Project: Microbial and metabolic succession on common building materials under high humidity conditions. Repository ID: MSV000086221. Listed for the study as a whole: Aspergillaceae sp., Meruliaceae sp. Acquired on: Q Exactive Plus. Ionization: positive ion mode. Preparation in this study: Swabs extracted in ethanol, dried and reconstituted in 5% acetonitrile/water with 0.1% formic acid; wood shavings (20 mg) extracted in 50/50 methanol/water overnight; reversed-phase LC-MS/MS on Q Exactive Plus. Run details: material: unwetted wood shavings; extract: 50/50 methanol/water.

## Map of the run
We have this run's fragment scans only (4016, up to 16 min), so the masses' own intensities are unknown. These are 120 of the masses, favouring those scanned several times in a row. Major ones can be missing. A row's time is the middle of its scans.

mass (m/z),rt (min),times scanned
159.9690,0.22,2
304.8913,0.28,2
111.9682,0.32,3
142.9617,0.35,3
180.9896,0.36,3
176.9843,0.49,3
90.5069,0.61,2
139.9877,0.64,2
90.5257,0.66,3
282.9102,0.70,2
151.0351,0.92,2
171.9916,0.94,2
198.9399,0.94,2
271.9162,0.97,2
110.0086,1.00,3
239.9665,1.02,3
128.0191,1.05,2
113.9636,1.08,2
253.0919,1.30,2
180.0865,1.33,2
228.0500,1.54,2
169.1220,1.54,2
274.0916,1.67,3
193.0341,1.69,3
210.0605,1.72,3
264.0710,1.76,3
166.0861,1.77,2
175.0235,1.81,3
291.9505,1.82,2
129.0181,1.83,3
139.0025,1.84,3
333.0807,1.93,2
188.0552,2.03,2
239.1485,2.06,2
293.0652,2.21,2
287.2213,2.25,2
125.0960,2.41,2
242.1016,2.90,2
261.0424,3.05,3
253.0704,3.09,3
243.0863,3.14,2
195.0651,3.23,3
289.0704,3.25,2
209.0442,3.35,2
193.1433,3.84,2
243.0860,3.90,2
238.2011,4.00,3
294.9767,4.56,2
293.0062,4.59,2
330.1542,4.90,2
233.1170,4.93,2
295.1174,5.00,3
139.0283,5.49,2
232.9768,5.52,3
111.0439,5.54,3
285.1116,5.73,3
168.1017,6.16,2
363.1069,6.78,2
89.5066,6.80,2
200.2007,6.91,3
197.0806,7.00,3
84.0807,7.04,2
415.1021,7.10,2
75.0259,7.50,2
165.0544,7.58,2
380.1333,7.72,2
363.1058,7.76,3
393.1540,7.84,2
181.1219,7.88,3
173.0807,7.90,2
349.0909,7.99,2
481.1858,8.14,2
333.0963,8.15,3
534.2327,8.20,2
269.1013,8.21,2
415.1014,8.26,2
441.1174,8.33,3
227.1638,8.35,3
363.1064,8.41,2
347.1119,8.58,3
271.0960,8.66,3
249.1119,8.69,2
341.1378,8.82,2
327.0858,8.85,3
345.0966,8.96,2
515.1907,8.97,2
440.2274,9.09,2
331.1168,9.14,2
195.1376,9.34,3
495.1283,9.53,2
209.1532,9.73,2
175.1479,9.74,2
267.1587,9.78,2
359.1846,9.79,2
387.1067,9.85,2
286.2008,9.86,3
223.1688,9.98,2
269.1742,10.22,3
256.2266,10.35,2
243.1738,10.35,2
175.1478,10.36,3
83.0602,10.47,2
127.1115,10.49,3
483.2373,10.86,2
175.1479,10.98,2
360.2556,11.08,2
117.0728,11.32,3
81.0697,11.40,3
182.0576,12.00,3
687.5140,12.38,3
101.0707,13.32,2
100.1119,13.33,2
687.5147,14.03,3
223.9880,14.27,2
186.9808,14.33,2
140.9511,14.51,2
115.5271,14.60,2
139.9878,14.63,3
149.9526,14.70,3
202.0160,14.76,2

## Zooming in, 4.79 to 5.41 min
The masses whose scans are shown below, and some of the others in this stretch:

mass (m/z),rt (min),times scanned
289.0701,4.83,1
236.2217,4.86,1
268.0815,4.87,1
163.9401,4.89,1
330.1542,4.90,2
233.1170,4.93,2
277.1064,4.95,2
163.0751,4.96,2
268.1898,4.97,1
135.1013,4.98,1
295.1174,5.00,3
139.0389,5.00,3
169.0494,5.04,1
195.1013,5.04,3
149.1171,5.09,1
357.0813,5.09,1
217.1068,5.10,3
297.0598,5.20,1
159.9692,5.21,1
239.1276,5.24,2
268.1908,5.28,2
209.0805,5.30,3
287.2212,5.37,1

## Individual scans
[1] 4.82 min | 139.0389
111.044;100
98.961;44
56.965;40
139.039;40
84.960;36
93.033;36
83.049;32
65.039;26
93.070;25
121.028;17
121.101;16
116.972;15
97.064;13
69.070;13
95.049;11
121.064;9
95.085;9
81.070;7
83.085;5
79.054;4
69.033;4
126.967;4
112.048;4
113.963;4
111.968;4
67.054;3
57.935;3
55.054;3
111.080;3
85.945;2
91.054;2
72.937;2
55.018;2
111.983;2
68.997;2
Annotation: Ion formula C7H7O3+; adduct and structure open.
Peaks:
m/z 65.039 C5H5+ loss of C2H2O3
m/z 83.049 C5H7O+ loss of C2O2
m/z 93.033 C6H5O+ loss of CH2O2
m/z 95.049 C6H7O+ loss of CO2
m/z 111.044 C6H7O2+ loss of CO
m/z 121.028 C7H5O2+ loss of H2O
m/z 139.039 precursor

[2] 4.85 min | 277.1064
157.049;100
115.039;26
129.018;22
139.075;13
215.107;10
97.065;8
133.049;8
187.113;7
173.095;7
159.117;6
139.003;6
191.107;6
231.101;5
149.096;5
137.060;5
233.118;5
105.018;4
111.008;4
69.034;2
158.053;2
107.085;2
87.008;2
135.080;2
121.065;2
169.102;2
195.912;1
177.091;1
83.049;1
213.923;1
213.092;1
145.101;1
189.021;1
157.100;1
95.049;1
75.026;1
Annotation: Ion formula C15H17O5+; adduct and structure open.
Peaks:
m/z 97.065 C6H9O+ loss of C9H8O4
m/z 105.018 C3H5O4+ loss of C12H12O
m/z 111.008 C5H3O3+ loss of C10H14O2
m/z 115.039 C5H7O3+ loss of C10H10O2
m/z 129.018 C5H5O4+ loss of C10H12O
m/z 133.049 C5H9O4+ loss of C10H8O
m/z 137.060 C8H9O2+ loss of C7H8O3
m/z 139.075 C8H11O2+ loss of C7H6O3
m/z 149.096 C10H13O+ loss of C5H4O4
m/z 157.049 C7H9O4+ loss of C8H8O
m/z 159.117 C12H15+ loss of C3H2O5
m/z 173.095 C12H13O+ loss of C3H4O4
m/z 191.107 C12H15O2+ loss of C3H2O3
m/z 215.107 C14H15O2+ loss of CH2O3
m/z 231.101 C14H15O3+ loss of CH2O2
m/z 233.118 C14H17O3+ loss of CO2

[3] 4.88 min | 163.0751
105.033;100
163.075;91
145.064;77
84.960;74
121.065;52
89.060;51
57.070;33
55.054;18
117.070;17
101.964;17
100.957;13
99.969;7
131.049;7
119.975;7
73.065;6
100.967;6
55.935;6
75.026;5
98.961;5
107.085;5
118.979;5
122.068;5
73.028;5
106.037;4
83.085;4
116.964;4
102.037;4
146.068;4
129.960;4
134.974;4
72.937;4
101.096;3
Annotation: Ion formula C10H11O2+; adduct and structure open. May be an in-source fragment.
Peaks:
m/z 55.054 C4H7+ loss of C6H4O2
m/z 73.028 C3H5O2+ loss of C7H6
m/z 105.033 C7H5O+ loss of C3H6O
m/z 107.085 C8H11+ loss of C2O2
m/z 117.070 C9H9+ loss of CH2O2
m/z 121.065 C8H9O+ loss of C2H2O
m/z 131.049 C9H7O+ loss of CH4O
m/z 145.064 C10H9O+ loss of H2O
m/z 163.075 precursor

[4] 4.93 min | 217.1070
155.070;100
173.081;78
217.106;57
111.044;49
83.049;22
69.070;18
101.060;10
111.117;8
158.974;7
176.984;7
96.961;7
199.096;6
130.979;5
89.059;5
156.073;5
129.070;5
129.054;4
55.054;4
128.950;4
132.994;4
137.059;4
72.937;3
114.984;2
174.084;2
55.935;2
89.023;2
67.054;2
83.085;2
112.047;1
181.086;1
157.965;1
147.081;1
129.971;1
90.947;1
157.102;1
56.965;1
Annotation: Ion formula C10H17O5+; adduct and structure open.
Peaks:
m/z 55.054 C4H7+ loss of C6H10O5
m/z 69.070 C5H9+ loss of C5H8O5
m/z 83.049 C5H7O+ loss of C5H10O4
m/z 89.059 C4H9O2+ loss of C6H8O3
m/z 101.060 C5H9O2+ loss of C5H8O3
m/z 111.044 C6H7O2+ loss of C4H10O3
m/z 111.117 C8H15+ loss of C2H2O5
m/z 129.054 C6H9O3+ loss of C4H8O2
m/z 155.070 C8H11O3+ loss of C2H6O2
m/z 173.081 C8H13O4+ loss of C2H4O
m/z 199.096 C10H15O4+ loss of H2O
m/z 217.106 precursor

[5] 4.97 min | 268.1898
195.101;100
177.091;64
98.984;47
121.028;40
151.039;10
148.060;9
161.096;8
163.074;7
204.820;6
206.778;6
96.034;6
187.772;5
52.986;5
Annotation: Ion formula C15H26NO3+; adduct and structure open.
Peaks:
m/z 121.028 C7H5O2+
m/z 195.101 C11H15O3+ loss of C4H11N

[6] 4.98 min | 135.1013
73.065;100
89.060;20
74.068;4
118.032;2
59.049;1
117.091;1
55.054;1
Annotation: Ion formula C6H15O3+; adduct and structure open. Likely class: Organooxygen compounds.
Peaks:
m/z 73.065 C4H9O+ loss of C2H6O2
m/z 89.060 C4H9O2+ loss of C2H6O

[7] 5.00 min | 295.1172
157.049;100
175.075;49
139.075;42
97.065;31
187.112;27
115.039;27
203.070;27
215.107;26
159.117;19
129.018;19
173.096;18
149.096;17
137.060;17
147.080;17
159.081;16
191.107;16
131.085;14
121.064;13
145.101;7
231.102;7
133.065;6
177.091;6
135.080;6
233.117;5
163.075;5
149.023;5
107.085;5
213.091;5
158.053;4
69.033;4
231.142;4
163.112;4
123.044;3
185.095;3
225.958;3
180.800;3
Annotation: C15H19O6+; most likely C15H18O6 as [M+H]+. No structure assigned.
Peaks:
m/z 97.065 C6H9O+ loss of C9H10O5
m/z 107.085 C8H11+ loss of C7H8O6
m/z 115.039 C5H7O3+ loss of C10H12O3
m/z 121.064 C8H9O+ loss of C7H10O5
m/z 129.018 C5H5O4+ loss of C10H14O2
m/z 131.085 C10H11+ loss of C5H8O6
m/z 133.065 C9H9O+ loss of C6H10O5
m/z 135.080 C9H11O+ loss of C6H8O5
m/z 137.060 C8H9O2+ loss of C7H10O4
m/z 139.075 C8H11O2+ loss of C7H8O4
m/z 145.101 C11H13+ loss of C4H6O6
m/z 147.080 C10H11O+ loss of C5H8O5
m/z 149.023 C8H5O3+ loss of C7H14O3
m/z 149.096 C10H13O+ loss of C5H6O5
m/z 157.049 C7H9O4+ loss of C8H10O2
m/z 159.081 C11H11O+ loss of C4H8O5
m/z 159.117 C12H15+ loss of C3H4O6
m/z 163.075 C10H11O2+ loss of C5H8O4
m/z 173.096 C12H13O+ loss of C3H6O5
m/z 175.075 C11H11O2+ loss of C4H8O4
m/z 177.091 C11H13O2+ loss of C4H6O4
m/z 187.112 C13H15O+ loss of C2H4O5
m/z 191.107 C12H15O2+ loss of C3H4O4
m/z 203.070 C12H11O3+ loss of C3H8O3
m/z 213.091 C14H13O2+
m/z 231.102 C14H15O3+ loss of CH2O2 + H2O
m/z 233.117 C14H17O3+ loss of CH2O3

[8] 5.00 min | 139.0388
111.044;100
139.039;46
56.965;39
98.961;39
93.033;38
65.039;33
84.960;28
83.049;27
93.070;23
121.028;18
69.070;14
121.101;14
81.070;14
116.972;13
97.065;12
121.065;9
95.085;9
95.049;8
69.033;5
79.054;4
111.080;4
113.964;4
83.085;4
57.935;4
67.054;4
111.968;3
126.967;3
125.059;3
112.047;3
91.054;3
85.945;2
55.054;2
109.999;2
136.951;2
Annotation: Ion formula C7H7O3+; adduct and structure open.
Peaks:
m/z 65.039 C5H5+ loss of C2H2O3
m/z 69.033 C4H5O+ loss of C3H2O2
m/z 83.049 C5H7O+ loss of C2O2
m/z 93.033 C6H5O+ loss of CH2O2
m/z 95.049 C6H7O+ loss of CO2
m/z 111.044 C6H7O2+ loss of CO
m/z 121.028 C7H5O2+ loss of H2O
m/z 139.039 precursor

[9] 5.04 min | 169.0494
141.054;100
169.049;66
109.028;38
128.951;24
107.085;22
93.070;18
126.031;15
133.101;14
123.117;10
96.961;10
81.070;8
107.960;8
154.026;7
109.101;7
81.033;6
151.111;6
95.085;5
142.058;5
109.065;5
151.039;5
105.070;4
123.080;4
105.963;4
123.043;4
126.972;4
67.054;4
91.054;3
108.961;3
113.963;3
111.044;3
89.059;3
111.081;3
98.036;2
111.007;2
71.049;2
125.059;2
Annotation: C8H9O4+; most likely C8H8O4 as [M+H]+. No structure assigned.
Peaks:
m/z 81.033 C5H5O+ loss of C3H4O3
m/z 81.070 C6H9+ loss of C2O4
m/z 109.028 C6H5O2+ loss of C2H4O2
m/z 126.031 C6H6O3+•
m/z 141.054 C7H9O3+ loss of CO
m/z 151.039 C8H7O3+ loss of H2O
m/z 169.049 precursor
Ranked candidates for C8H8O4 [M+H]+:
2,6-Dimethoxyquinone, COC1=CC(=O)C=C(OC)C1=O, p=0.16
2,5-Dimethoxy-1,4-benzoquinone, COC1=CC(=O)C(OC)=CC1=O, p=0.10
4,5-dimethoxycyclohexa-3,5-diene-1,2-dione, COC1=CC(=O)C(=O)C=C1OC, p=0.04
3,5-dimethoxycyclohexa-3,5-diene-1,2-dione, COC1=CC(=O)C(=O)C(OC)=C1, p=0.04
none of these, p=0.66

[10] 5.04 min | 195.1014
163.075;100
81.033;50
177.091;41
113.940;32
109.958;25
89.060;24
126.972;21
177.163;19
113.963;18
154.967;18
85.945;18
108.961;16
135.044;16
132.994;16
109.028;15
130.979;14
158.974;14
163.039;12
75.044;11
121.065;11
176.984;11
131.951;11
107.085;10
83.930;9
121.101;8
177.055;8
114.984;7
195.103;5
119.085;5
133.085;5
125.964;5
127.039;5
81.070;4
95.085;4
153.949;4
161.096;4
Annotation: C11H15O3+; most likely C11H14O3 as [M+H]+. No structure assigned.
Peaks:
m/z 75.044 C3H7O2+ loss of C8H8O
m/z 81.033 C5H5O+ loss of C6H10O2
m/z 81.070 C6H9+ loss of C5H6O3
m/z 95.085 C7H11+ loss of C4H4O3
m/z 107.085 C8H11+ loss of C3H4O3
m/z 109.028 C6H5O2+ loss of C5H10O
m/z 119.085 C9H11+ loss of C2H4O3
m/z 121.065 C8H9O+ loss of C3H6O2
m/z 121.101 C9H13+ loss of C2H2O3
m/z 127.039 C6H7O3+ loss of C5H8
m/z 135.044 C8H7O2+ loss of C3H8O
m/z 163.075 C10H11O2+ loss of CH4O
m/z 177.091 C11H13O2+ loss of H2O
m/z 195.103 precursor

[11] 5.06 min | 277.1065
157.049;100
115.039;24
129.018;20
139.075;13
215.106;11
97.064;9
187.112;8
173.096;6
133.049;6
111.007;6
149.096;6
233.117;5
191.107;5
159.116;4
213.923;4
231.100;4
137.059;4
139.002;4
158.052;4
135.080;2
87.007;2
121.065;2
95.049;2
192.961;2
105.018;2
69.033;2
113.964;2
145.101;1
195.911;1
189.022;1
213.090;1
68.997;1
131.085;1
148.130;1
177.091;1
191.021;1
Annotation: Elutes with scan 7, and the two masses fit one molecule, C15H18O6, as [M+H]+ there and [M+H-H2O]+ here. That would make the ion C15H17O5+.
Peaks:
m/z 97.064 C6H9O+ loss of C9H8O4
m/z 111.007 C5H3O3+ loss of C10H14O2
m/z 115.039 C5H7O3+ loss of C10H10O2
m/z 129.018 C5H5O4+ loss of C10H12O
m/z 133.049 C5H9O4+ loss of C10H8O
m/z 139.075 C8H11O2+ loss of C7H6O3
m/z 149.096 C10H13O+ loss of C5H4O4
m/z 157.049 C7H9O4+ loss of C8H8O
m/z 159.116 C12H15+ loss of C3H2O5
m/z 173.096 C12H13O+ loss of C3H4O4
m/z 187.112 C13H15O+ loss of C2H2O4
m/z 191.107 C12H15O2+ loss of C3H2O3
m/z 215.106 C14H15O2+ loss of CH2O3
m/z 233.117 C14H17O3+ loss of CO2

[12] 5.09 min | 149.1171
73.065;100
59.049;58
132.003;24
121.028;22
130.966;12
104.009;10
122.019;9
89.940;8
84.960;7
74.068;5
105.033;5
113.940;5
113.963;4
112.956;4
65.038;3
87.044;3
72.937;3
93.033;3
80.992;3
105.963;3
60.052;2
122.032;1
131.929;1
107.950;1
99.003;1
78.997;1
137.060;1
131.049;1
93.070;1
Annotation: C7H17O3+; most likely C7H16O3 as [M+H]+. No structure assigned. Likely class: Organooxygen compounds.
Peaks:
m/z 59.049 C3H7O+ loss of C4H10O2
m/z 73.065 C4H9O+ loss of C3H8O2

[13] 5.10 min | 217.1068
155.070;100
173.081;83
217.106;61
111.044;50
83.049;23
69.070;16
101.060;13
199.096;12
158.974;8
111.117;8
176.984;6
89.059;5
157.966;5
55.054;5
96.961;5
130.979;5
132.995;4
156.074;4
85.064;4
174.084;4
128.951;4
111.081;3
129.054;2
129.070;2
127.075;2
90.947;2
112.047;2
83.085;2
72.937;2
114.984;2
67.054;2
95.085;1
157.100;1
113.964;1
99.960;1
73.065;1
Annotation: Ion formula C10H17O5+; adduct and structure open.
Peaks:
m/z 55.054 C4H7+ loss of C6H10O5
m/z 69.070 C5H9+ loss of C5H8O5
m/z 83.049 C5H7O+ loss of C5H10O4
m/z 85.064 C5H9O+ loss of C5H8O4
m/z 89.059 C4H9O2+ loss of C6H8O3
m/z 101.060 C5H9O2+ loss of C5H8O3
m/z 111.044 C6H7O2+ loss of C4H10O3
m/z 111.117 C8H15+ loss of C2H2O5
m/z 155.070 C8H11O3+ loss of C2H6O2
m/z 173.081 C8H13O4+ loss of C2H4O
m/z 199.096 C10H15O4+ loss of H2O
m/z 217.106 precursor

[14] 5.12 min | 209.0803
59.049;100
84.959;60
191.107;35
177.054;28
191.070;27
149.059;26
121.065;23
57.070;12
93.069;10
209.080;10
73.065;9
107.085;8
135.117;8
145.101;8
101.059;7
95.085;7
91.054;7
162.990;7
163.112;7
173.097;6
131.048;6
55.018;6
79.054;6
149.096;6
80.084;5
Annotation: Ion formula C11H13O4+; adduct and structure open.
Peaks:
m/z 55.018 C3H3O+ loss of C8H10O3
m/z 57.070 C4H9+ loss of C7H4O4
m/z 59.049 C3H7O+ loss of C8H6O3
m/z 73.065 C4H9O+ loss of C7H4O3
m/z 79.054 C6H7+ loss of C5H6O4
m/z 91.054 C7H7+ loss of C4H6O4
m/z 93.069 C7H9+ loss of C4H4O4
m/z 95.085 C7H11+ loss of C4H2O4
m/z 101.059 C5H9O2+ loss of C6H4O2
m/z 107.085 C8H11+ loss of C3H2O4
m/z 121.065 C8H9O+ loss of C3H4O3
m/z 131.048 C9H7O+ loss of C2H6O3
m/z 149.059 C9H9O2+ loss of C2H4O2
m/z 177.054 C10H9O3+ loss of CH4O
m/z 191.070 C11H11O3+ loss of H2O
m/z 209.080 precursor

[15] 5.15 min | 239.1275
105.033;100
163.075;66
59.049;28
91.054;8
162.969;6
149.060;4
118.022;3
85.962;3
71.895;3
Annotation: C13H19O4+; most likely C13H18O4 as [M+H]+. No structure assigned.
Peaks:
m/z 59.049 C3H7O+ loss of C10H12O3
m/z 91.054 C7H7+ loss of C6H12O4
m/z 105.033 C7H5O+ loss of C6H14O3
m/z 163.075 C10H11O2+ loss of C3H8O2
Ranked candidates for C13H18O4 [M+H]+:
2-[2-(2-methoxyethoxy)ethoxy]-1-phenylethanone, COCCOCCOCC(=O)c1ccccc1, p=0.14
1-(2-hydroxypropoxy)propan-2-yl benzoate, CC(O)COCC(C)OC(=O)c1ccccc1, p=0.09
none of these, p=0.77

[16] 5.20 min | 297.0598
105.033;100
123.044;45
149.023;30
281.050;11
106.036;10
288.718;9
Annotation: Ion formula probably C13H13O8+.
Peaks:
m/z 105.033 C7H5O+ loss of C6H8O7
m/z 123.044 C7H7O2+ loss of C6H6O6
m/z 149.023 C8H5O3+ loss of C5H8O5
Ranked candidates:
2-benzoyloxypropane-1,2,3-tricarboxylic acid, O=C(O)CC(CC(=O)O)(OC(=O)c1ccccc1)C(=O)O as [M+H]+, p=0.04
2-benzoyloxy-3,4,5-trihydroxyhexanedioic acid, O=C(OC(C(=O)O)C(O)C(O)C(O)C(=O)O)c1ccccc1 as [M+H-H2O]+, p=0.04
2-(2-benzoyloxy-2-oxoethyl)-2-hydroxybutanedioic acid, O=C(O)CC(O)(CC(=O)OC(=O)c1ccccc1)C(=O)O as [M+H]+, p=0.04
none of these, p=0.88

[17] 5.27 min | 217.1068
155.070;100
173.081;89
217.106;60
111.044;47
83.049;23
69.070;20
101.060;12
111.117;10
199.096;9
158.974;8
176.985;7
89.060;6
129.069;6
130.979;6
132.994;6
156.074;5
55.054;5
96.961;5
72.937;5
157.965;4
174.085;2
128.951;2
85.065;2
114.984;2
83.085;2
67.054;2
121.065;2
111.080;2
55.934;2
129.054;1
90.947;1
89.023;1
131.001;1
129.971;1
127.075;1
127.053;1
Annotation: Ion formula C10H17O5+; adduct and structure open.
Peaks:
m/z 55.054 C4H7+ loss of C6H10O5
m/z 69.070 C5H9+ loss of C5H8O5
m/z 83.049 C5H7O+ loss of C5H10O4
m/z 89.060 C4H9O2+ loss of C6H8O3
m/z 101.060 C5H9O2+ loss of C5H8O3
m/z 111.044 C6H7O2+ loss of C4H10O3
m/z 111.117 C8H15+ loss of C2H2O5
m/z 155.070 C8H11O3+ loss of C2H6O2
m/z 173.081 C8H13O4+ loss of C2H4O
m/z 199.096 C10H15O4+ loss of H2O
m/z 217.106 precursor

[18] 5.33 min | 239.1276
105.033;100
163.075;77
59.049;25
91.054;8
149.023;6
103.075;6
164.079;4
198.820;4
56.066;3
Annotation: C13H19O4+; most likely C13H18O4 as [M+H]+. No structure assigned.
Peaks:
m/z 59.049 C3H7O+ loss of C10H12O3
m/z 91.054 C7H7+ loss of C6H12O4
m/z 103.075 C5H11O2+ loss of C8H8O2
m/z 105.033 C7H5O+ loss of C6H14O3
m/z 163.075 C10H11O2+ loss of C3H8O2
Ranked candidates for C13H18O4 [M+H]+:
2-[2-(2-methoxyethoxy)ethoxy]-1-phenylethanone, COCCOCCOCC(=O)c1ccccc1, p=0.14
1-(2-hydroxypropoxy)propan-2-yl benzoate, CC(O)COCC(C)OC(=O)c1ccccc1, p=0.09
none of these, p=0.77

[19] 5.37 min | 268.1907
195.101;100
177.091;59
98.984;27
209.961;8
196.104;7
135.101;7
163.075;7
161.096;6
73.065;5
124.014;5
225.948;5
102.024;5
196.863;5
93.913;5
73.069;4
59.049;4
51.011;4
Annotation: Ion formula C15H26NO3+; adduct and structure open.
Peaks:
m/z 59.049 C3H7O+
m/z 73.065 C4H9O+ loss of C11H17NO2
m/z 135.101 C6H15O3+ loss of C9H11N
m/z 195.101 C11H15O3+ loss of C4H11N

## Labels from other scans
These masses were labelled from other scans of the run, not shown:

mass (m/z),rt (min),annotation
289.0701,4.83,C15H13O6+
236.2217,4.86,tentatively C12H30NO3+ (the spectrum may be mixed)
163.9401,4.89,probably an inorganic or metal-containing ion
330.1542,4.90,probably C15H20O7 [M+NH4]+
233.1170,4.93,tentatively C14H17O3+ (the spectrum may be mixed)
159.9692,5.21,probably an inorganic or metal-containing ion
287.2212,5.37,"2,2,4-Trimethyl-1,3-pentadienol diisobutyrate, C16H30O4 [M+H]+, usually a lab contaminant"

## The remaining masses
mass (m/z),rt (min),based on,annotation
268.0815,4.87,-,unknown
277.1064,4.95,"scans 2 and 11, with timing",probably [M+H-H2O]+ of the molecule that gives 295.1174 (C15H18O6)
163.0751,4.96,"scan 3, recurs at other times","C10H11O2+ (perhaps background, or a peak's tail)"
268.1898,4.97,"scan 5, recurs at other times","C15H26NO3+ (perhaps background, or a peak's tail)"
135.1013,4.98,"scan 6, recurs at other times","C6H15O3+ (perhaps background, or a peak's tail)"
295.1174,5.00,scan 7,probably C15H18O6 [M+H]+
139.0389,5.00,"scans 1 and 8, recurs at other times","C7H7O3+ (perhaps background, or a peak's tail)"
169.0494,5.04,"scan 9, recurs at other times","probably C8H8O4 [M+H]+ (perhaps background, or a peak's tail)"
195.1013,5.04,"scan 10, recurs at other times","probably C11H14O3 [M+H]+ (perhaps background, or a peak's tail)"
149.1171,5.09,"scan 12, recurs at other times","probably C7H16O3 [M+H]+ (perhaps background, or a peak's tail)"
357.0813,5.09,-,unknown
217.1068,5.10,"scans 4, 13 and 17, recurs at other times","C10H17O5+ (perhaps background, or a peak's tail)"
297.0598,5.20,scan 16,tentatively C13H13O8+
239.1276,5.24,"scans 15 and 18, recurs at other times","probably C13H18O4 [M+H]+ (perhaps background, or a peak's tail)"
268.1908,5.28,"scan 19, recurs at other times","C15H26NO3+ (perhaps background, or a peak's tail)"
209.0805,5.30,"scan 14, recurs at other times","C11H13O4+ (perhaps background, or a peak's tail)"

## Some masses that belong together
- At 5.00 min, 2 masses probably come from one molecule, C15H18O6: 295.1174 [M+H]+ and 277.1064 [M+H-H2O]+.